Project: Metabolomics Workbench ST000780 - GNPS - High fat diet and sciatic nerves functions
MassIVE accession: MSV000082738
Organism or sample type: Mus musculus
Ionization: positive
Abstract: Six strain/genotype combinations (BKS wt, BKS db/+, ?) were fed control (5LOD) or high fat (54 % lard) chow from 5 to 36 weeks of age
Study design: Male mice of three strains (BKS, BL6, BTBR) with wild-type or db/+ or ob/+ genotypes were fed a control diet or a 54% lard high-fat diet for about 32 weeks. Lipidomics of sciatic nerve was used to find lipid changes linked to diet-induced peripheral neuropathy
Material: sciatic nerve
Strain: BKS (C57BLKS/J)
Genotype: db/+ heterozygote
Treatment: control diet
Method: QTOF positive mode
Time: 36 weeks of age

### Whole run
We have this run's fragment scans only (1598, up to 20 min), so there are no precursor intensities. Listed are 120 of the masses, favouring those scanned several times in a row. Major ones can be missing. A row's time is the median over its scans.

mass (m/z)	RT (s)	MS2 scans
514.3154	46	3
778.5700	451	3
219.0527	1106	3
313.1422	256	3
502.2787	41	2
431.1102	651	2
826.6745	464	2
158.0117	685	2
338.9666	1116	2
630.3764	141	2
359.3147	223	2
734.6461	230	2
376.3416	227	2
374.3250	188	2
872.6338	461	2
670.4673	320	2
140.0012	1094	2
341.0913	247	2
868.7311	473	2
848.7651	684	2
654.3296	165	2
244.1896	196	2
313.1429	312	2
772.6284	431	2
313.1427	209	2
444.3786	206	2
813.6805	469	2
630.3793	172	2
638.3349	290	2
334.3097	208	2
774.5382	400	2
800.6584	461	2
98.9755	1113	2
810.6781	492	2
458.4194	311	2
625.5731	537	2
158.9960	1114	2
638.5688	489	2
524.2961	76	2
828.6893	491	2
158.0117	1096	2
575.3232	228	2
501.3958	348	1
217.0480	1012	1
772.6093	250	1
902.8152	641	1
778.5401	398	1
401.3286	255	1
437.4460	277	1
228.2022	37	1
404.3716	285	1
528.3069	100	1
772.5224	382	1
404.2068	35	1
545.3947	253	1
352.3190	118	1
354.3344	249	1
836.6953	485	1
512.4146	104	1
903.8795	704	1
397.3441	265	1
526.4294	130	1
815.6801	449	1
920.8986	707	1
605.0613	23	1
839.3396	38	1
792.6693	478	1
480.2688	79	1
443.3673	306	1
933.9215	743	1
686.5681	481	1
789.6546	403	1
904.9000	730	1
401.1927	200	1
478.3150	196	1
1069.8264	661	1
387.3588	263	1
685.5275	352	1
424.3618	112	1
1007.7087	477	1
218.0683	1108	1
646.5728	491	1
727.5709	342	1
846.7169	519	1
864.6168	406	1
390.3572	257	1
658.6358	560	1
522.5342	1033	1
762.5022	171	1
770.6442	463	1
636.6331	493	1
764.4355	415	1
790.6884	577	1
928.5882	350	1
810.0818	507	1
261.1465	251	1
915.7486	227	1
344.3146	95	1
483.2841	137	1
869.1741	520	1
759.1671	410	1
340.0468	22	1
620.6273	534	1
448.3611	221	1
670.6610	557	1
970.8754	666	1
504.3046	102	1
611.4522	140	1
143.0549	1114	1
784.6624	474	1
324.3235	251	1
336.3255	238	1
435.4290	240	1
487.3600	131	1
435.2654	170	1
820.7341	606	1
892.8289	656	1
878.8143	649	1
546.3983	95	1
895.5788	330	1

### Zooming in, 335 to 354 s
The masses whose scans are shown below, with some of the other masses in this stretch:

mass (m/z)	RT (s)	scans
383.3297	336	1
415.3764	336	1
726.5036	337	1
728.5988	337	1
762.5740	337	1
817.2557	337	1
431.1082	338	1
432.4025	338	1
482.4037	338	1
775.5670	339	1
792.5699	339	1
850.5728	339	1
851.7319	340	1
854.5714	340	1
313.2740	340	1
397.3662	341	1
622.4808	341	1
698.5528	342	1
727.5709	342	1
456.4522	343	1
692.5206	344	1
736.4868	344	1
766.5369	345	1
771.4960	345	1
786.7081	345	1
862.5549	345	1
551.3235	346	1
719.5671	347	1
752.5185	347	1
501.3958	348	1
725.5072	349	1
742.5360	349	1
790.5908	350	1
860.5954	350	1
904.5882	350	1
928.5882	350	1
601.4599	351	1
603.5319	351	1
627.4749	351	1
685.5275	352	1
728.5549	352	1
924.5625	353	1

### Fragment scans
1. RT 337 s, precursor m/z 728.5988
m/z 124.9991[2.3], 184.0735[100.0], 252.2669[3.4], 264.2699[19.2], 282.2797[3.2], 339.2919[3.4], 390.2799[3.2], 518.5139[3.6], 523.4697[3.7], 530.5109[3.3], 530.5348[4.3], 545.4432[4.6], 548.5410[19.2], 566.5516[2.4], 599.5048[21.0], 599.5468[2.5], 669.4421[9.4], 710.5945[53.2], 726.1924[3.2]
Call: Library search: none. Formula: undetermined. Precursor loses H2O to 710.5945, C6H12O6 to 548.5410.

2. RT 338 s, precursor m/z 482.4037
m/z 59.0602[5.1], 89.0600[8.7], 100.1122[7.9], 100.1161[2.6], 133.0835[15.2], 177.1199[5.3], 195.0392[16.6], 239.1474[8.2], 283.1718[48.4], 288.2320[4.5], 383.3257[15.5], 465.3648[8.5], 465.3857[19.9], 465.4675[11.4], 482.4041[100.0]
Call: The ion is C25H56NO7+. This scan alone may not settle the call.

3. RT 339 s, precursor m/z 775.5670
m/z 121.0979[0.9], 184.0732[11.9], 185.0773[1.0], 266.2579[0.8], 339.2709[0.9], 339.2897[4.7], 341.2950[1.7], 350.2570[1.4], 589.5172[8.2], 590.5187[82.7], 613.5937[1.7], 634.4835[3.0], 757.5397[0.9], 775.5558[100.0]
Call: Best ion formula, uncertain: C44H80NaO9+. This ion alone may not settle the call.

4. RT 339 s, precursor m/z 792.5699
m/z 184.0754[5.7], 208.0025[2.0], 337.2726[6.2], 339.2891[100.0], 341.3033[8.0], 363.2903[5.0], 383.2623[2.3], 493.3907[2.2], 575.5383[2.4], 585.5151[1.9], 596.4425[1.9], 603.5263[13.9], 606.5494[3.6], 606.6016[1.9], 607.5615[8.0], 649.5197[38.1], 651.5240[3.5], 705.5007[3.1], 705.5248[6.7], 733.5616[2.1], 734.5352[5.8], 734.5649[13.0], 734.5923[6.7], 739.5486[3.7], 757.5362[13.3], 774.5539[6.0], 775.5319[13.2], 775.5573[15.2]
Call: Best ion formula, uncertain: C42H83NO10P+.
Annotated peaks: 184.0754 C12H10NO+; 337.2726 C21H37O3+; 339.2891 C21H39O3+; 341.3033 C21H41O3+; 363.2903 C23H39O3+; 734.5352 C39H77NO9P+ (loss of C3H6O); 734.5649 C40H81NO8P+ (loss of C2H2O2); 757.5362 C42H78O9P+ (loss of H2O + NH3)

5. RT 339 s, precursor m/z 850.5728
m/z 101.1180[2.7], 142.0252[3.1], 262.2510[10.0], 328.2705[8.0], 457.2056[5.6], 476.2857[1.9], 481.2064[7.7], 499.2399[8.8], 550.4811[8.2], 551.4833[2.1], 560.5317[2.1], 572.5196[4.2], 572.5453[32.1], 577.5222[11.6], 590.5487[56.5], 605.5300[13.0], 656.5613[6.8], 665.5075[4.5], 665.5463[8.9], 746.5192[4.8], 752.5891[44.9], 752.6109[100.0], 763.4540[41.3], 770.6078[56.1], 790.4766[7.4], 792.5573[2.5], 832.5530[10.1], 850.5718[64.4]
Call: Best ion formula, uncertain: C44H84NO12S+. This scan alone may not settle the call.

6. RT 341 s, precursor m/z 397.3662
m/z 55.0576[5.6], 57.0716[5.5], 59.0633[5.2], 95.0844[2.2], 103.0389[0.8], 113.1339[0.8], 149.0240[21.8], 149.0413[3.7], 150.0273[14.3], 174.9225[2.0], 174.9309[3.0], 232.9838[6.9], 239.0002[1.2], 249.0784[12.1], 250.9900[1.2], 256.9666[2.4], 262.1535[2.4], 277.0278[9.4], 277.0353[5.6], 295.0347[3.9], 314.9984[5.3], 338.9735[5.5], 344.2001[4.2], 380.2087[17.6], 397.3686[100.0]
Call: Best ion formula, uncertain: C25H49O3+.

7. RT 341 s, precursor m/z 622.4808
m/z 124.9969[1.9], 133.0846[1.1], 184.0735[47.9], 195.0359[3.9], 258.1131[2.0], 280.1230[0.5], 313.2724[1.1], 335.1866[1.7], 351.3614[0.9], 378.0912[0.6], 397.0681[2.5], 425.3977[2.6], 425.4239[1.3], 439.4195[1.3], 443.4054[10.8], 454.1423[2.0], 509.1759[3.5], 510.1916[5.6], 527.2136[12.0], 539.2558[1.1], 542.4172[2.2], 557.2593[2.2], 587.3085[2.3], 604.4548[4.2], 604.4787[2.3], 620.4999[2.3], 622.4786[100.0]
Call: Tentatively the lipid PC O-25:0 (C33H68NO7P, [M+H]+).
Annotated peaks: 184.0735 C5H15NO4P+; 425.3977 C27H53O3+ (loss of C6H16NO4P); 542.4172 C27H61NO7P+ (loss of C6H8); 622.4786 precursor

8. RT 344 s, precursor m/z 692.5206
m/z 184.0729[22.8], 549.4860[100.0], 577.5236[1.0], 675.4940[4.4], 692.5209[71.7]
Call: Tentatively the lipid PC 29:0 (C37H74NO8P, [M+H]+).
Annotated peaks: 184.0729 C5H15NO4P+; 549.4860 C35H65O4+; 675.4940 C37H72O8P+ (loss of NH3); 692.5209 precursor

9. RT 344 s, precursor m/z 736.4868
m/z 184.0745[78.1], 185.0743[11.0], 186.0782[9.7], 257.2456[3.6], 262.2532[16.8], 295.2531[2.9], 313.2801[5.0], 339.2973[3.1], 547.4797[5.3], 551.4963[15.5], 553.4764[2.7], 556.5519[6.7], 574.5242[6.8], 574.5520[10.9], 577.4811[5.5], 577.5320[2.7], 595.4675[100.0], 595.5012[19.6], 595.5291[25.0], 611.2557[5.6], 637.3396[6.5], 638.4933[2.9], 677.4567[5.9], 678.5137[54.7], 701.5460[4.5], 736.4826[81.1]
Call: Appears at about the same time as scan 8, and together they fit one molecule, C37H74NO8P, as [M+H]+ there and [M+2Na-H]+ here. Going by this scan only: The ion is C41H71NO8P+.

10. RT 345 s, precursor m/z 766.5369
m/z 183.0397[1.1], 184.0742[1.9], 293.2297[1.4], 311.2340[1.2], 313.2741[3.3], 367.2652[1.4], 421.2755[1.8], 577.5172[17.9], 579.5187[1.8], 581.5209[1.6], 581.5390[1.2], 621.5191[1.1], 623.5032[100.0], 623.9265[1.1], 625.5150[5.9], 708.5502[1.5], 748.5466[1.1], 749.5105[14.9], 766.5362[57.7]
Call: Best ion formula, uncertain: C43H77NO8P+.
Annotated peaks: 577.5172 C37H69O4+ (loss of C6H8NO4P); 749.5105 C43H74O8P+ (loss of NH3); 766.5362 precursor

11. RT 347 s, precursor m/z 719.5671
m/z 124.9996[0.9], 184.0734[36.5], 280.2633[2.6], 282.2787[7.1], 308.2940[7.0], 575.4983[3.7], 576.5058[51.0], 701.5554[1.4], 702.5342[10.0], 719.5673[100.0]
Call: Best ion formula, uncertain: C39H80N2O7P+.

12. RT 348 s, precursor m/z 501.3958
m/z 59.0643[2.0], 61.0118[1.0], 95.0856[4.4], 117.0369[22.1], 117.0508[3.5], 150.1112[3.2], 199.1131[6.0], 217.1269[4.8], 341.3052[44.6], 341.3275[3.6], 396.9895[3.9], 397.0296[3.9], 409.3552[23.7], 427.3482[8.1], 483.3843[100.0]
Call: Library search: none. Tentative formulas, best first: C29H57O4S+ 0.51. If right, neutral C29H56O4S, [M+H]+. If C29H57O4S+: fragments: 483.3843 C29H55O3S+, 341.3052 C21H41O3+, 217.1269 C11H21O2S+, 117.0369 C5H9OS+, 95.0856 C7H11+.

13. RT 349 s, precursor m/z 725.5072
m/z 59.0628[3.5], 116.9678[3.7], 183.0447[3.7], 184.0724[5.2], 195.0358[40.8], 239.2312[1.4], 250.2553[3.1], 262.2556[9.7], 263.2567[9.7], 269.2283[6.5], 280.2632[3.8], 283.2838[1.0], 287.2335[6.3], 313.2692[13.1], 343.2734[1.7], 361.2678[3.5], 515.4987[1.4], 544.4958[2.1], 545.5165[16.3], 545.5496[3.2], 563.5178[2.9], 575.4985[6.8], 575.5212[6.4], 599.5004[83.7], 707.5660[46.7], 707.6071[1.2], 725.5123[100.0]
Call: Ion C41H74O8P+, likely [M+H]+ of C41H73O8P; structure open.
Annotated peaks: 183.0447 C12H7O2+; 545.5165 C33H69O5+ (loss of C8H5O3P); 599.5004 C39H67O4+ (loss of C2H7O4P); 725.5123 precursor
Structure candidates for C41H73O8P [M+H]+, most likely first: CCCCCC=CCC=CCC=CCC=CCCCC(=O)OC(COC(=O)CCCCCCCCCCCCCCC)COP(=O)(O)OCC (46%); CCCCCC=CCC=CCCCCCCCC(=O)OCC(COP(=O)(O)OCC)OC(=O)CCCCCCCC=CCC=CCCCCC (11%); something else (43%)

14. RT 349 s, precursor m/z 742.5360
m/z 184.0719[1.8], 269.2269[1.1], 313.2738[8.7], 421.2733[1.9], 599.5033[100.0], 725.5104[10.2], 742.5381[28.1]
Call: Comes out with scan 13, and the two masses fit one molecule, C41H73O8P, as [M+H]+ there and [M+NH4]+ here. [M+NH4]+ of C41H73O8P; a weak lead is CCCCCC=CCC=CCC=CCC=CCCCC(=O)OC(COC(=O)CCCCCCCCCCCCCCC)COP(=O)(O)OCC or something close to it.
Annotated peaks: 313.2738 C19H37O3+; 599.5033 C39H67O4+; 725.5104 C41H74O8P+ (loss of NH3); 742.5381 precursor

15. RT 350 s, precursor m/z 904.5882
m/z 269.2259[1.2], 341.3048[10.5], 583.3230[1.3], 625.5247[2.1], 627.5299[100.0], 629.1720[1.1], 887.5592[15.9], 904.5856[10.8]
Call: phosphatidylinositol; PI 38:4; C47H83O13P; [M+NH4]+. Only the total of carbons and double bonds is known.
Annotated peaks: 341.3048 C21H41O3+; 887.5592 C47H84O13P+ (loss of NH3); 904.5856 precursor

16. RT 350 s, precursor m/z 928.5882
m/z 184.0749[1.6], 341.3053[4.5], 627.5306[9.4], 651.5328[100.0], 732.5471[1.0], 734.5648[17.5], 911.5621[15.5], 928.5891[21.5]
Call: Lipid: PI 40:6 (C49H83O13P, [M+NH4]+). Sum composition; the individual chains are not resolved.
Annotated peaks: 341.3053 C21H41O3+; 734.5648 C47H77NO3P+; 911.5621 C49H84O13P+ (loss of NH3); 928.5891 precursor

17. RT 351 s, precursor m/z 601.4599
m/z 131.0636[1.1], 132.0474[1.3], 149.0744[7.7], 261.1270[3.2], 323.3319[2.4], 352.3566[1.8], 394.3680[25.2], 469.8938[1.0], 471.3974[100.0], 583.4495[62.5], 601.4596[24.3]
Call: Ion C33H65N2O5S+, likely [M+H]+ of C33H64N2O5S; structure open.
Annotated peaks: 149.0744 C5H13N2OS+; 394.3680 C25H48NO2+; 583.4495 C33H63N2O4S+ (loss of H2O); 601.4596 precursor
Structure candidates for C33H64N2O5S [M+H]+, most likely first: CCCCCCCCCCCCCCCCCCCCCC(=O)SCCNC(=O)CCNC(=O)C(O)C(C)(C)CO (in silico) (19%); something else (81%)

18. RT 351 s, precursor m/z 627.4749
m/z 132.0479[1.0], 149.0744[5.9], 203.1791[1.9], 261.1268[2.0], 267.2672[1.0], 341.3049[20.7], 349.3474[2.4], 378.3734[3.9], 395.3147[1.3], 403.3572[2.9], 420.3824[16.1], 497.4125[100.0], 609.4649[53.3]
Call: Best ion formula, uncertain: C35H67N2O5S+.
Annotated peaks: 149.0744 C5H13N2OS+; 341.3049 C21H41O3+; 420.3824 C27H50NO2+; 609.4649 C35H65N2O4S+ (loss of H2O)
Structure candidates for C35H66N2O5S [M+H]+, most likely first: CCCCCCCCC=CCCCCCCCCCCCCCC(=O)SCCNC(=O)CCNC(=O)C(O)C(C)(C)CO (in silico) (18%); something else (82%)

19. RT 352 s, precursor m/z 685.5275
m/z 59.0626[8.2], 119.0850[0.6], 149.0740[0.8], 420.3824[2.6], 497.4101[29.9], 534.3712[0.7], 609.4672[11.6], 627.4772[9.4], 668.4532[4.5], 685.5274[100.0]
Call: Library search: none. Tentative formulas, best first: C45H69N2O3+ 0.09.

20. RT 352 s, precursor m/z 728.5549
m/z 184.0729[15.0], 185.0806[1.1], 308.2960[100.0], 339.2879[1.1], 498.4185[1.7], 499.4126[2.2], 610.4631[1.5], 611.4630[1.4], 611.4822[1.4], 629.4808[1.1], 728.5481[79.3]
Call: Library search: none. Tentative formulas, best first: C41H79NO7P+ 0.55. If right, neutral C41H78NO7P, [M+H]+. If C41H79NO7P+: fragments: 308.2960 C20H38NO+, 184.0729 C5H15NO4P+.

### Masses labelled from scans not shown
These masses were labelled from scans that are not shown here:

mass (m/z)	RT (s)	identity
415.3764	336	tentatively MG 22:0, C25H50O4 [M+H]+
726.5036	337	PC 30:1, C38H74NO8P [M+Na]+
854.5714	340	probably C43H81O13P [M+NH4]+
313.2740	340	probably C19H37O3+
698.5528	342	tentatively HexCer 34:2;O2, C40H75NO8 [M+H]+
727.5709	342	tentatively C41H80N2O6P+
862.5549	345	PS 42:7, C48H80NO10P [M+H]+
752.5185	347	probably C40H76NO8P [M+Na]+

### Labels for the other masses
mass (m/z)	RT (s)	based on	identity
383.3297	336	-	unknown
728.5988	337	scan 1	unknown
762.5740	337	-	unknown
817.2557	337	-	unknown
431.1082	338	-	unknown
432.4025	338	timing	probably [M+NH4]+ of the molecule that gives 415.3764 (tentatively MG 22:0)
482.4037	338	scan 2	probably C25H56NO7+
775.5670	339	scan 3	tentatively C44H80NaO9+
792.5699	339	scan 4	tentatively C42H83NO10P+
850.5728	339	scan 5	tentatively C44H84NO12S+
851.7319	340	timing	probably [2M+Na]+ of the molecule that gives 415.3764 (tentatively MG 22:0)
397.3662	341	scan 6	tentatively C25H49O3+
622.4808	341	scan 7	tentatively PC O-25:0, C33H68NO7P [M+H]+
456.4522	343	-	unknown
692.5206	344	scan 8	tentatively PC 29:0, C37H74NO8P [M+H]+
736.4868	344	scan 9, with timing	probably C41H71NO8P+, though it may just be [M+2Na-H]+ of the molecule that gives 692.5206 (tentatively PC 29:0)
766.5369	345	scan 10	tentatively C43H77NO8P+
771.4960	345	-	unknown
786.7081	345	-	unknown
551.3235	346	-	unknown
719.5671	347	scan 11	tentatively C39H80N2O7P+
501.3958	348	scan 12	unknown
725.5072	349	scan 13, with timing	probably [M+H]+ of the molecule that gives 742.5360 (C41H73O8P)
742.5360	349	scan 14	tentatively CCCCCC=CCC=CCC=CCC=CCCCC(=O)OC(COC(=O)CCCCCCCCCCCCCCC)COP(=O)(O)OCC or an isomer, C41H73O8P [M+NH4]+
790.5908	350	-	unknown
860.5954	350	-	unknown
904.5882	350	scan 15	PI 38:4, C47H83O13P [M+NH4]+
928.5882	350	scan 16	PI 40:6, C49H83O13P [M+NH4]+
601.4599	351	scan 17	probably C33H64N2O5S [M+H]+
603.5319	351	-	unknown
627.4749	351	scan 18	tentatively C35H67N2O5S+
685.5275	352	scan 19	unknown
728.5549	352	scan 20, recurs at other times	unknown (perhaps background, or a peak's tail)
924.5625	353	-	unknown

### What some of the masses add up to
- At 336 s, 3 masses probably come from one molecule, tentatively MG 22:0 (C25H50O4): 415.3764 [M+H]+, 432.4025 [M+NH4]+ and 851.7319 [2M+Na]+.
- At 349 s, 2 masses probably come from one molecule, tentatively CCCCCC=CCC=CCC=CCC=CCCCC(=O)OC(COC(=O)CCCCCCCCCCCCCCC)COP(=O)(O)OCC or an isomer (C41H73O8P): 742.5360 [M+NH4]+ and 725.5072 [M+H]+.